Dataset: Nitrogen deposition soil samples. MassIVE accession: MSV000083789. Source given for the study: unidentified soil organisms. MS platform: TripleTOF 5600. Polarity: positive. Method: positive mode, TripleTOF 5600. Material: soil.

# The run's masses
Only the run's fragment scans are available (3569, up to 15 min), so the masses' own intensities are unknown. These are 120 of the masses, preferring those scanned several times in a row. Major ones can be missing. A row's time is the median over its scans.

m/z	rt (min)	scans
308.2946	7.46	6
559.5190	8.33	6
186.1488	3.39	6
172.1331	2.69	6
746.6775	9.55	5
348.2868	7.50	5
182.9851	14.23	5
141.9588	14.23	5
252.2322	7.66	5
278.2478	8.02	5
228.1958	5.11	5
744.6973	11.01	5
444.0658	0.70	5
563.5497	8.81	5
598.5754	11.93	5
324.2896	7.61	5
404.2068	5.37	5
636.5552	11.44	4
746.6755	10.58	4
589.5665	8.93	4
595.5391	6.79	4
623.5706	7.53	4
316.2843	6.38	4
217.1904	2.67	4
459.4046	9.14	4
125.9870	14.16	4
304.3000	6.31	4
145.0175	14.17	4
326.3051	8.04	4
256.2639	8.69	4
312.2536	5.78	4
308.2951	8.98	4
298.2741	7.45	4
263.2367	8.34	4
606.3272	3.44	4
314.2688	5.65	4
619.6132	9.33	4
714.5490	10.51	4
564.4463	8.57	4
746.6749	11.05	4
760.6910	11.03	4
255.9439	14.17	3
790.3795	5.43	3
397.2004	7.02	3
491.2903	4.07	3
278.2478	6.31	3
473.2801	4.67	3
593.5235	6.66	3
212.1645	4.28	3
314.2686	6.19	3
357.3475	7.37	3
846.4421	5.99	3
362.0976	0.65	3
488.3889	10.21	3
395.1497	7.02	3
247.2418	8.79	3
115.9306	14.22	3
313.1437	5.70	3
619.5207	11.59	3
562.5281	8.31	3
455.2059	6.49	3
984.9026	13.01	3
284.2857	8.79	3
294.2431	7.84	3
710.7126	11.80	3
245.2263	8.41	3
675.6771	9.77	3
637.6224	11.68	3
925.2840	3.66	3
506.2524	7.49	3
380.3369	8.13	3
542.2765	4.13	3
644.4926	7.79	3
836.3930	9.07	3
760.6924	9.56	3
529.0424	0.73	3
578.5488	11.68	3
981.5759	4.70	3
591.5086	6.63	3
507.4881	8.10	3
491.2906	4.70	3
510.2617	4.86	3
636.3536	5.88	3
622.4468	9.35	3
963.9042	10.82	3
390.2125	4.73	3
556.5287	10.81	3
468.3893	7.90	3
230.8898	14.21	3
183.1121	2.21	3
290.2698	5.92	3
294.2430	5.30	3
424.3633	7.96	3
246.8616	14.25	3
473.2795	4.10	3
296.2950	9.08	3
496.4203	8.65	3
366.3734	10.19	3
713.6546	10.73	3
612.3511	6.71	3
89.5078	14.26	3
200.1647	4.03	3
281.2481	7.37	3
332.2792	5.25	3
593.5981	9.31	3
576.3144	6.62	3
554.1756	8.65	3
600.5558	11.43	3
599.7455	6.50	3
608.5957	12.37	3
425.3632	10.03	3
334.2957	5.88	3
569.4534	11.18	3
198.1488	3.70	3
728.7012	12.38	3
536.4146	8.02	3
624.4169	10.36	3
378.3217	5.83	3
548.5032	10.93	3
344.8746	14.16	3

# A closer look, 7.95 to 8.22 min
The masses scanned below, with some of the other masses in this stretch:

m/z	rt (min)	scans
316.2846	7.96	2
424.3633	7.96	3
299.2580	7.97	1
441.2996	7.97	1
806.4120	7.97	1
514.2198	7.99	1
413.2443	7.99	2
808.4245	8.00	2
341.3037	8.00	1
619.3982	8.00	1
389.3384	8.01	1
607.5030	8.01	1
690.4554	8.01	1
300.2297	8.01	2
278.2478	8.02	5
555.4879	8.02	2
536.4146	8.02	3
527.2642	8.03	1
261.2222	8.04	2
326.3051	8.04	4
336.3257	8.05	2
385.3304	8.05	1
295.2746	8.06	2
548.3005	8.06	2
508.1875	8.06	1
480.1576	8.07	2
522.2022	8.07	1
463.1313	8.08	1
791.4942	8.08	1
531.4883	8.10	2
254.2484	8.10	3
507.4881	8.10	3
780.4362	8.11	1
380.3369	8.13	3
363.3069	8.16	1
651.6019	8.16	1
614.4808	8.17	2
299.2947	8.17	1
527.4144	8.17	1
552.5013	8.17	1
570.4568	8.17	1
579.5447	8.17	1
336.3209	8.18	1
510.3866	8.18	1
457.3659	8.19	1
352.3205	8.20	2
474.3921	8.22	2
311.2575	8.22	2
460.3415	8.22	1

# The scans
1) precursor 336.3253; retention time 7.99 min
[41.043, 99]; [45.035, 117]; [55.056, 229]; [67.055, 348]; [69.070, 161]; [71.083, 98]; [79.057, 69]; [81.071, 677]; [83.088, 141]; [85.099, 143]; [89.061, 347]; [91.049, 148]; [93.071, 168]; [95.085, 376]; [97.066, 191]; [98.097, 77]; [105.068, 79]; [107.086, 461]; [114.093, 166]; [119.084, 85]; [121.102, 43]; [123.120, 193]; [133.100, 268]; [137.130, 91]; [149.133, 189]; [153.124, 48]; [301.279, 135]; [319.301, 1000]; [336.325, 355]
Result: The ion is C22H42NO+. This scan alone may not settle the call. (p = 0.96).
Peak assignments: 45.035 = C2H5O+ | 67.055 = C5H7+ | 69.070 = C5H9+ | 81.071 = C6H9+ | 93.071 = C7H9+ | 95.085 = C7H11+ | 97.066 = C6H9O+ | 98.097 = C6H12N+ | 105.068 = C8H9+ | 107.086 = C8H11+ | 114.093 = C6H12NO+ | 119.084 = C9H11+ | 121.102 = C9H13+ | 133.100 = C10H13+ | 149.133 = C11H17+ | 319.301 = C22H39O+ (NH3 lost) | 336.325 = C22H42NO+ (precursor)

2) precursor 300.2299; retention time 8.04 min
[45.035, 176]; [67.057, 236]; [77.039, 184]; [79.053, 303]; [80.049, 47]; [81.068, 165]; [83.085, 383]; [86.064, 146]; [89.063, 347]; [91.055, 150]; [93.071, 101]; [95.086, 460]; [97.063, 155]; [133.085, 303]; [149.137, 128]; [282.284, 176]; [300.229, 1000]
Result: Tentatively the lipid FA 18:3 amide (C18H31NO, [M+Na]+). This ion alone may not settle the call. (p = 0.68).
Peak assignments: 45.035 = C2H5O+ | 77.039 = C6H5+ | 83.085 = C6H11+ | 91.055 = C7H7+ | 93.071 = C7H9+ | 95.086 = C7H11+ | 300.229 = C18H31NNaO+ (precursor)

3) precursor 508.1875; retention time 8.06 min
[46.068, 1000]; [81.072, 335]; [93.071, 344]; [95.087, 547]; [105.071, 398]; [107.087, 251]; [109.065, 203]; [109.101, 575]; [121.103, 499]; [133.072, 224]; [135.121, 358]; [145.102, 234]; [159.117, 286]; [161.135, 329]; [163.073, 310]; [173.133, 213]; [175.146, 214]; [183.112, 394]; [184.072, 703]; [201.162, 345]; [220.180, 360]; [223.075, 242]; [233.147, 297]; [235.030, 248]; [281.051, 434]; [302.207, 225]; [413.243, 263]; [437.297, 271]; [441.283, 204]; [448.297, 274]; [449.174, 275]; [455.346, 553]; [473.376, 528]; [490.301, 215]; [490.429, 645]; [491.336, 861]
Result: Low-mass fragments fit 159.117 C12H15+, 109.101 C8H13+, 93.071 C7H9+.

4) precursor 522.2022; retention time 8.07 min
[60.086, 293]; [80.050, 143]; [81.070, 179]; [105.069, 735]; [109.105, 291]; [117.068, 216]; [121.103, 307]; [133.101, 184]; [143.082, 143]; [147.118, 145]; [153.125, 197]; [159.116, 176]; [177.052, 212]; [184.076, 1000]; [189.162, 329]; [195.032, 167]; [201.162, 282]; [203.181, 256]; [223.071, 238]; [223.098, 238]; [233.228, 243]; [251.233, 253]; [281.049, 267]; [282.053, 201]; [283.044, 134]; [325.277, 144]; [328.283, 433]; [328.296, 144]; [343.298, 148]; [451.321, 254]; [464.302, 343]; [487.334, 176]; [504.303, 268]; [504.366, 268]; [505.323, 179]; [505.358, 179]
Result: Low-mass fragments fit 81.070 C6H9+, 80.050 C5H6N+.

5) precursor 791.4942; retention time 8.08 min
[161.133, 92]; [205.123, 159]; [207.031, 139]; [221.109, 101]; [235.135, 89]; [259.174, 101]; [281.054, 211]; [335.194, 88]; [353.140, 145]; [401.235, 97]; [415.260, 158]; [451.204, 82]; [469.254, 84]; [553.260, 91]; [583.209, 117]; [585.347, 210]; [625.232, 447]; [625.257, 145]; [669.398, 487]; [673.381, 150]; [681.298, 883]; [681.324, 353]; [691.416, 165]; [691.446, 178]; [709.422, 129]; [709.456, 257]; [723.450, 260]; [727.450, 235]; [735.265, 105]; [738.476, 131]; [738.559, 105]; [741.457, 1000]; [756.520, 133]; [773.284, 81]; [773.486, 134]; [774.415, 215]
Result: Mass differences fit H2O to 773.486. Low-mass fragments fit 161.133 C12H17+.

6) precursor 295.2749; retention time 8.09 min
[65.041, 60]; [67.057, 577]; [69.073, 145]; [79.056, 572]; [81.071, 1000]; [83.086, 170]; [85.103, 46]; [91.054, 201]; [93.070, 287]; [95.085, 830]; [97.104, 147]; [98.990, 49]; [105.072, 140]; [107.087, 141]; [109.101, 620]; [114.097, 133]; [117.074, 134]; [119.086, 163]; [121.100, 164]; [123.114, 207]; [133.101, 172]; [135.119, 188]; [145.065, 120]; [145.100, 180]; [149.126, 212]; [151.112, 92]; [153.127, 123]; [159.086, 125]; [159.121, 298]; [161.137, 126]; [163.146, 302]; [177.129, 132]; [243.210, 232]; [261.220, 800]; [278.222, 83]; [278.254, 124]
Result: Appears at about the same time as scan 2, and together they fit one molecule, C18H31NO, as [M+Na]+ there and [M+NH4]+ here. So this ion is probably C18H35N2O+.
Peak assignments: 79.056 = C6H7+ | 81.071 = C6H9+ | 83.086 = C6H11+ | 91.054 = C7H7+ | 93.070 = C7H9+ | 95.085 = C7H11+ | 107.087 = C8H11+ | 109.101 = C8H13+ | 119.086 = C9H11+ | 121.100 = C9H13+ | 133.101 = C10H13+ | 145.100 = C11H13+ | 151.112 = C10H15O+ | 153.127 = C10H17O+

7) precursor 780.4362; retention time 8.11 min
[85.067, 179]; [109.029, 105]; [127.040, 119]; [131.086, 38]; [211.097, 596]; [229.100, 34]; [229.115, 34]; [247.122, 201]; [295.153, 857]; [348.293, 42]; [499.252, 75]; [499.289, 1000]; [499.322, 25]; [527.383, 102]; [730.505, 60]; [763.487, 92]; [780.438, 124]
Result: The ion is C37H66NO16+. (p = 0.96). Class: Saccharolipids.
Peak assignments: 109.029 = C6H5O2+ | 127.040 = C6H7O3+ | 211.097 = C11H15O4+ | 295.153 = C16H23O5+ | 499.252 = C25H39O10+ | 499.289 = C26H43O9+ | 527.383 = C26H55O10+ | 780.438 = C37H66NO16+ (precursor)

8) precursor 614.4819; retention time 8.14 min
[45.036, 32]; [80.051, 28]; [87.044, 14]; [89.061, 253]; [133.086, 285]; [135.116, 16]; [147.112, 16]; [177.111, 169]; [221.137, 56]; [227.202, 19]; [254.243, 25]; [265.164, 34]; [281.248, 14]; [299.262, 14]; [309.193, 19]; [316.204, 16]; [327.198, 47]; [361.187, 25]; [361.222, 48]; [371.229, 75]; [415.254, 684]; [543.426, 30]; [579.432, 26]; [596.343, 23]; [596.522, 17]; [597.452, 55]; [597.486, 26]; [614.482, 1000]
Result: C31H68NO10+; most likely C31H64O10 as [M+NH4]+. No structure assigned. (p = 0.81).
Peak assignments: 89.061 = C4H9O2+ | 133.086 = C6H13O3+ | 177.111 = C8H17O4+ | 221.137 = C10H21O5+ | 265.164 = C12H25O6+ | 371.229 = C16H35O9+ | 415.254 = C18H39O10+ | 543.426 = C31H59O7+ | 597.452 = C31H65O10+ (NH3 lost) | 614.482 = C31H68NO10+ (precursor)
Structure candidates for C31H64O10 [M+NH4]+, most likely first: CCCCCCCCCCCCCOCCOCCOCCOCCOCCOCCOCCOCCOCCO: 0.05 | CCCCCCCC(CCCCC)OCCOCCOCCOCCOCCOCCOCCOCCOCCO: 0.05 | CCCCCCCCCCCC(C)OCCOCCOCCOCCOCCOCCOCCOCCOCCO (in silico): 0.03 | something else: 0.87

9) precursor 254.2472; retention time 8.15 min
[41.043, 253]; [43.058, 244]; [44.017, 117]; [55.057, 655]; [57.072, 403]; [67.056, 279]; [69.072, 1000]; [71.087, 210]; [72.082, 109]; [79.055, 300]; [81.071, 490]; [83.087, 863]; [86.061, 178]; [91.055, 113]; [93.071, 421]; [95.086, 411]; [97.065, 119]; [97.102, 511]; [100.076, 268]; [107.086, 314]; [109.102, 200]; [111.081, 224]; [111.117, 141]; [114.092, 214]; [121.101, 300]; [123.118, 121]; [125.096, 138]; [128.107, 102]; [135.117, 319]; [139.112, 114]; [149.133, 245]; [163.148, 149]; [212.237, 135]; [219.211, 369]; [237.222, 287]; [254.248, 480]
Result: The ion is C16H32NO+. This ion alone may not settle the call. (p = 0.93).
Peak assignments: 72.082 = C4H10N+ | 79.055 = C6H7+ | 81.071 = C6H9+ | 83.087 = C6H11+ | 86.061 = C4H8NO+ | 91.055 = C7H7+ | 93.071 = C7H9+ | 95.086 = C7H11+ | 97.065 = C6H9O+ | 97.102 = C7H13+ | 100.076 = C5H10NO+ | 107.086 = C8H11+ | 109.102 = C8H13+ | 111.081 = C7H11O+ | 111.117 = C8H15+ | 114.092 = C6H12NO+ | 121.101 = C9H13+ | 123.118 = C9H15+ | 125.096 = C8H13O+ | 128.107 = C7H14NO+ | 135.117 = C10H15+ | 139.112 = C9H15O+ | 212.237 = C14H30N+ (C2H2O lost) | 219.211 = C16H27+ (H2O + NH3 lost) | 237.222 = C16H29O+ (NH3 lost) | 254.248 = C16H32NO+ (precursor)

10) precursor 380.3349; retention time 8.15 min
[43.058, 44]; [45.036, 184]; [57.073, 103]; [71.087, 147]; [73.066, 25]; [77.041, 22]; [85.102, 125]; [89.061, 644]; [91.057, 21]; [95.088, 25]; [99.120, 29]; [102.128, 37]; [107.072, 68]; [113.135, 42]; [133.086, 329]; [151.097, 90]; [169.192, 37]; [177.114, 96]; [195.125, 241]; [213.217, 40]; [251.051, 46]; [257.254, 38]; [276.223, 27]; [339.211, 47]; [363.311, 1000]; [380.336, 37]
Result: Likely 3,6,9,12-Tetraoxatetracosan-1-ol, CCCCCCCCCCCCOCCOCCOCCOCCO or a close isomer (C20H42O5, [M+NH4]+). (p = 0.79). Class: Organooxygen compounds.
Peak assignments: 71.087 = C5H11+ | 85.102 = C6H13+ | 107.072 = C4H11O3+ | 151.097 = C6H15O4+ | 363.311 = C20H43O5+ (NH3 lost) | 380.336 = C20H46NO5+ (precursor)

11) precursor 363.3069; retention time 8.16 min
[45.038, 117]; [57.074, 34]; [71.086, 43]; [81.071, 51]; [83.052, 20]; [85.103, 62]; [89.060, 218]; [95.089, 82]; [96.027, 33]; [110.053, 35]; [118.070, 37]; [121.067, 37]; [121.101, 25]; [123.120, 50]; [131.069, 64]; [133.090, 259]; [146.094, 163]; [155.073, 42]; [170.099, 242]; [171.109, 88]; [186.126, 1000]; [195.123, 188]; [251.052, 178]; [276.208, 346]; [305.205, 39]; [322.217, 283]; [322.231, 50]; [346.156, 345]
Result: Tentative composition C20H43O5+. This ion alone may not settle the call.

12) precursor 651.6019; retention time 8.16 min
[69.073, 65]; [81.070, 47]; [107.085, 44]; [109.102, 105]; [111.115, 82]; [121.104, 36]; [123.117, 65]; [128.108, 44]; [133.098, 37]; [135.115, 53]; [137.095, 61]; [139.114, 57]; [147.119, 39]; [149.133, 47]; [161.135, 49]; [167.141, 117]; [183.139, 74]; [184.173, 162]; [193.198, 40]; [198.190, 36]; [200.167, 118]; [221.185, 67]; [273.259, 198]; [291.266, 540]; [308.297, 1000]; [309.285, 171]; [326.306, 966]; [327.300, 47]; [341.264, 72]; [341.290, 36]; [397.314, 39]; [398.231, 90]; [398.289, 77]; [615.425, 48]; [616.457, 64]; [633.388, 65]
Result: Tentative composition C40H79N2O4+. (p = 0.84).
Peak assignments: 81.070 = C6H9+ | 107.085 = C8H11+ | 109.102 = C8H13+ | 123.117 = C9H15+ | 128.108 = C7H14NO+ | 135.115 = C10H15+ | 137.095 = C9H13O+ | 149.133 = C11H17+ | 167.141 = C11H19O+ | 183.139 = C11H19O2+ | 221.185 = C10H25N2O3+ | 273.259 = C20H33+ | 308.297 = C20H38NO+ | 326.306 = C20H40NO2+ | 327.300 = C19H39N2O2+

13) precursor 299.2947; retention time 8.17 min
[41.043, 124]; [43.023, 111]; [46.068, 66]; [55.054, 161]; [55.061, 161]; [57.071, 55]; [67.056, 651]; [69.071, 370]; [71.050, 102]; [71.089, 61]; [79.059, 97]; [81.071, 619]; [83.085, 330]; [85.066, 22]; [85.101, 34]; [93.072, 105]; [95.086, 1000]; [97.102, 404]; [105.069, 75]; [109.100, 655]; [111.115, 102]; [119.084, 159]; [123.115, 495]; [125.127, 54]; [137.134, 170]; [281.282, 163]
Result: C19H39O2+; most likely C19H38O2 as [M+H]+. No structure assigned. (p = 0.85).
Peak assignments: 55.054 = C4H7+ | 57.071 = C4H9+ | 69.071 = C5H9+ | 71.050 = C4H7O+ | 81.071 = C6H9+ | 83.085 = C6H11+ | 95.086 = C7H11+ | 97.102 = C7H13+ | 109.100 = C8H13+ | 111.115 = C8H15+ | 123.115 = C9H15+ | 281.282 = C19H37O+ (H2O lost)
Structure candidates for C19H38O2 [M+H]+, most likely first: nonadec-10-ene-1,2-diol, CCCCCCCCC=CCCCCCCCC(O)CO: 0.07 | 10-hydroxynonadecan-2-one, CCCCCCCCCC(O)CCCCCCCC(C)=O: 0.05 | something else: 0.88

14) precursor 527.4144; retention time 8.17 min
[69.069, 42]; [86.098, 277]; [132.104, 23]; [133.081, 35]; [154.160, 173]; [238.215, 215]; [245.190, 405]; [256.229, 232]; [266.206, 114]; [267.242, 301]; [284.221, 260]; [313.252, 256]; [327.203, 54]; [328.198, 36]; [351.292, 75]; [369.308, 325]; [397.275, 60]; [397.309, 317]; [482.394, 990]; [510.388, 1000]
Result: Likely Xefoampeptide A, CCCCCCCC1CC(=O)NC(CC(C)C)C(=O)NC(CC(C)C)C(=O)NC(CC(C)C)C(=O)O1 or a close isomer (C28H51N3O5, [M+NH4]+). (p = 0.72).
Peak assignments: 69.069 = C5H9+ | 154.160 = C10H20N+ | 245.190 = C17H25O+ | 256.229 = C15H30NO2+ | 266.206 = C11H28N3O4+ | 267.242 = C16H31N2O+ | 284.221 = C16H30NO3+ | 327.203 = C15H27N4O4+ | 369.308 = C21H41N2O3+ | 482.394 = C27H52N3O4+ (CH3NO lost) | 510.388 = C28H52N3O5+ (NH3 lost)

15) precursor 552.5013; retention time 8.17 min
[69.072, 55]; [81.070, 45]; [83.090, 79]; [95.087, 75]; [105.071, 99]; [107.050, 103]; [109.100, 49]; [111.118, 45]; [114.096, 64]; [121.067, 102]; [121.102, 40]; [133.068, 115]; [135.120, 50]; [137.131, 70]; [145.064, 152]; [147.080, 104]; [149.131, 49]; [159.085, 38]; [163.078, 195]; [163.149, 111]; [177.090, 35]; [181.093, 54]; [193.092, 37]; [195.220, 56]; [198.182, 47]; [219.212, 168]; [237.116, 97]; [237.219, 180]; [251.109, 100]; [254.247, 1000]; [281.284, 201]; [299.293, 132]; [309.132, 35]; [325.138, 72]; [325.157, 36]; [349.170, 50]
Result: Candidate ion formulas, none certain: C34H66NO4+, score 0.55. If C34H66NO4+: peaks explained: 299.293 C19H39O2+, 281.284 C19H37O+, 254.247 C16H32NO+, 237.219 C16H29O+, 219.212 C16H27+, 163.149 C12H19+, 149.131 C11H17+, 147.080 C10H11O+, 145.064 C10H9O+, 137.131 C10H17+, 121.102 C9H13+, 111.118 C8H15+, 109.100 C8H13+, 107.050 C7H7O+, 105.071 C8H9+, 81.070 C6H9+.

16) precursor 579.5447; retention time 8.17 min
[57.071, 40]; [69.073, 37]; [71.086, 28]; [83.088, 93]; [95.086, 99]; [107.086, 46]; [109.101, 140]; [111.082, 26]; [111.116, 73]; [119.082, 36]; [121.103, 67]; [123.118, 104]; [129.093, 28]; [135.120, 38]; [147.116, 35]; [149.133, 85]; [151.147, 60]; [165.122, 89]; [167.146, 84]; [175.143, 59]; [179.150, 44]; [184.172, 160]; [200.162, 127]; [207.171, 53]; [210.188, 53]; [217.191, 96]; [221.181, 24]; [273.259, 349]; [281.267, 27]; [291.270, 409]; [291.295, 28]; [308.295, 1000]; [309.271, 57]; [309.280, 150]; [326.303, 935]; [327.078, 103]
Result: Low-mass fragments fit 149.133 C11H17+, 123.118 C9H15+, 111.116 C8H15+, 95.086 C7H11+. Candidate ion formulas, none certain: C36H71N2O3+, score 0.25.

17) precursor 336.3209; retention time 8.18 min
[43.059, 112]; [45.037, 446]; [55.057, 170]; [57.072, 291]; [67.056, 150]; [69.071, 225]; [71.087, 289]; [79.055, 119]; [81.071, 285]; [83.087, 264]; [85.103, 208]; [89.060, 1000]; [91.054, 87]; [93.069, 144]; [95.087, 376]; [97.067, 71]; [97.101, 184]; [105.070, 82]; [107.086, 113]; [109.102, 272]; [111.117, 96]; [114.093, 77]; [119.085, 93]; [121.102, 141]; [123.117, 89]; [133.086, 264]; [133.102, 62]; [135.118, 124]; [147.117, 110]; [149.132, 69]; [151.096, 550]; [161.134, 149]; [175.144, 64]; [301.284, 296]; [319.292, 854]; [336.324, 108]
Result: Mass differences fit NH3 to 319.292, H2O + NH3 to 301.284. Low-mass fragments fit 135.118 C10H15+, 123.117 C9H15+, 121.102 C9H13+, 111.117 C8H15+, 109.102 C8H13+, 107.086 C8H11+, 105.070 C8H9+, 97.101 C7H13+, 95.087 C7H11+, 91.054 C7H7+, 89.060 C4H9O2+, 83.087 C6H11+, 81.071 C6H9+, 79.055 C6H7+, 69.071 C5H9+, 67.056 C5H7+. Often a marker: 89.060 (polyethylene glycol unit); isomers are possible.

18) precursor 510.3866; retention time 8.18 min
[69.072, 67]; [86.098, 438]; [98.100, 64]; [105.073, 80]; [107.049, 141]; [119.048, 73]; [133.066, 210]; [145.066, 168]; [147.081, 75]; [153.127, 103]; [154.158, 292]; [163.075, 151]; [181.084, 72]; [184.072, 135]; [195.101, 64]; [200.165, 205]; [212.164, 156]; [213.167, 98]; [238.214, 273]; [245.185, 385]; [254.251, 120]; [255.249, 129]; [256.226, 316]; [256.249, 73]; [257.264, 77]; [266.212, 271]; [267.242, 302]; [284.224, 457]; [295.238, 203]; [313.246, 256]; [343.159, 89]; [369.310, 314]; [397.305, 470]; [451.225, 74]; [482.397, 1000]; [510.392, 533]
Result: Appears at about the same time as scan 14, and together they fit one molecule, C28H51N3O5, as [M+NH4]+ there and [M+H]+ here. The ion is then C28H52N3O5+.
Peak assignments: 86.098 = C5H12N+ | 107.049 = C7H7O+ | 119.048 = C8H7O+ | 133.066 = C9H9O+ | 145.066 = C10H9O+ | 147.081 = C10H11O+ | 153.127 = C10H17O+ | 154.158 = C10H20N+ | 163.075 = C10H11O2+ | 195.101 = C11H15O3+ | 200.165 = C11H22NO2+ | 212.164 = C12H22NO2+ | 238.214 = C15H28NO+ | 245.185 = C12H25N2O3+ | 256.226 = C15H30NO2+ | 266.212 = C16H28NO2+ | 267.242 = C16H31N2O+ | 284.224 = C16H30NO3+ | 295.238 = C17H31N2O2+ | 313.246 = C17H33N2O3+ | 369.310 = C21H41N2O3+ | 397.305 = C22H41N2O4+ | 482.397 = C27H52N3O4+ (CO lost) | 510.392 = C28H52N3O5+ (precursor)

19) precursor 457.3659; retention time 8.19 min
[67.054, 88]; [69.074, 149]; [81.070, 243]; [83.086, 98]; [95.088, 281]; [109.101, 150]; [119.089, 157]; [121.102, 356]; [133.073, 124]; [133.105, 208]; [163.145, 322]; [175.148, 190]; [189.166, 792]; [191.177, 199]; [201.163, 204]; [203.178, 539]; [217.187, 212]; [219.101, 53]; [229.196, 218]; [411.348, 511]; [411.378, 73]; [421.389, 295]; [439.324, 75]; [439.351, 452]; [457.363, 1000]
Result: The ion is C30H49O3+.

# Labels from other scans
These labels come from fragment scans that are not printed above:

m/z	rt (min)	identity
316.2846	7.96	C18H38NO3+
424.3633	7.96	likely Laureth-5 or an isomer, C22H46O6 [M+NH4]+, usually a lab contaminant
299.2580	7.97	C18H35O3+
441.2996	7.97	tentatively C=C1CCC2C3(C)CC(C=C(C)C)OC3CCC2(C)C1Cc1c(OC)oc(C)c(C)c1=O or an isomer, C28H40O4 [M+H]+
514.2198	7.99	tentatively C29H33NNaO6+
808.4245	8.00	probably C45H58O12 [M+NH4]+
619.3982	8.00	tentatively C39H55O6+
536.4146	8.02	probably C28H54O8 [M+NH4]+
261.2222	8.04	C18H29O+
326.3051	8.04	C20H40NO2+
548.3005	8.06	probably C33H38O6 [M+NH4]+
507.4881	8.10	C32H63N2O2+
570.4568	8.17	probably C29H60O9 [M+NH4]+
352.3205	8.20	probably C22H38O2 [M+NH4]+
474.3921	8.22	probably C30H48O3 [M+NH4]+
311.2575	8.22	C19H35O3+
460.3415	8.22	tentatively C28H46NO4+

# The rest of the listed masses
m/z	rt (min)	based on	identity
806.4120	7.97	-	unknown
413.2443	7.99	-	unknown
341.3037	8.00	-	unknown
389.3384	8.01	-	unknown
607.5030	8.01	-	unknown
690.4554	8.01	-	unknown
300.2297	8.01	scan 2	tentatively FA 18:3 amide, C18H31NO [M+Na]+
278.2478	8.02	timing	probably [M+H]+ of the molecule that gives 300.2297 (tentatively FA 18:3 amide)
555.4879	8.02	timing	probably [2M+H]+ of the molecule that gives 300.2297 (tentatively FA 18:3 amide)
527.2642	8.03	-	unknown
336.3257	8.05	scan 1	probably C22H42NO+
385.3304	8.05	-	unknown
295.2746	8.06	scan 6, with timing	probably [M+NH4]+ of the molecule that gives 300.2297 (tentatively FA 18:3 amide)
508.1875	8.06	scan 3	unknown
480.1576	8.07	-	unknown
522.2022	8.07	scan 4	unknown
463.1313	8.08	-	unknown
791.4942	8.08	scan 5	unknown
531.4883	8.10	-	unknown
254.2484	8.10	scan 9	probably C16H32NO+
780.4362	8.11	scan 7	C37H66NO16+
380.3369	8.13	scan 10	likely 3,6,9,12-Tetraoxatetracosan-1-ol or an isomer, C20H42O5 [M+NH4]+, usually a lab contaminant
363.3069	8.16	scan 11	tentatively C20H43O5+
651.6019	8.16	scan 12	tentatively C40H79N2O4+
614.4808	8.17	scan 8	probably C31H64O10 [M+NH4]+
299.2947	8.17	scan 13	probably C19H38O2 [M+H]+
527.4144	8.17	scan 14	likely Xefoampeptide A or an isomer, C28H51N3O5 [M+NH4]+
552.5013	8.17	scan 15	unknown
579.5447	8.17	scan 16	unknown
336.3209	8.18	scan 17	unknown
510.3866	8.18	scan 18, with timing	probably [M+H]+ of the molecule that gives 527.4144 (likely Xefoampeptide A or an isomer)
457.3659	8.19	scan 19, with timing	probably [M+H]+ of the molecule that gives 474.3921 (C30H48O3)

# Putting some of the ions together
- At 8.01 min, 4 masses probably come from one molecule, tentatively FA 18:3 amide (C18H31NO): 300.2297 [M+Na]+, 278.2478 [M+H]+, 295.2746 [M+NH4]+ and 555.4879 [2M+H]+.
- At 8.17 min, 2 masses probably come from one molecule, likely Xefoampeptide A or an isomer (C28H51N3O5): 527.4144 [M+NH4]+ and 510.3866 [M+H]+.
- At 8.22 min, 2 masses probably come from one molecule, C30H48O3: 474.3921 [M+NH4]+ and 457.3659 [M+H]+.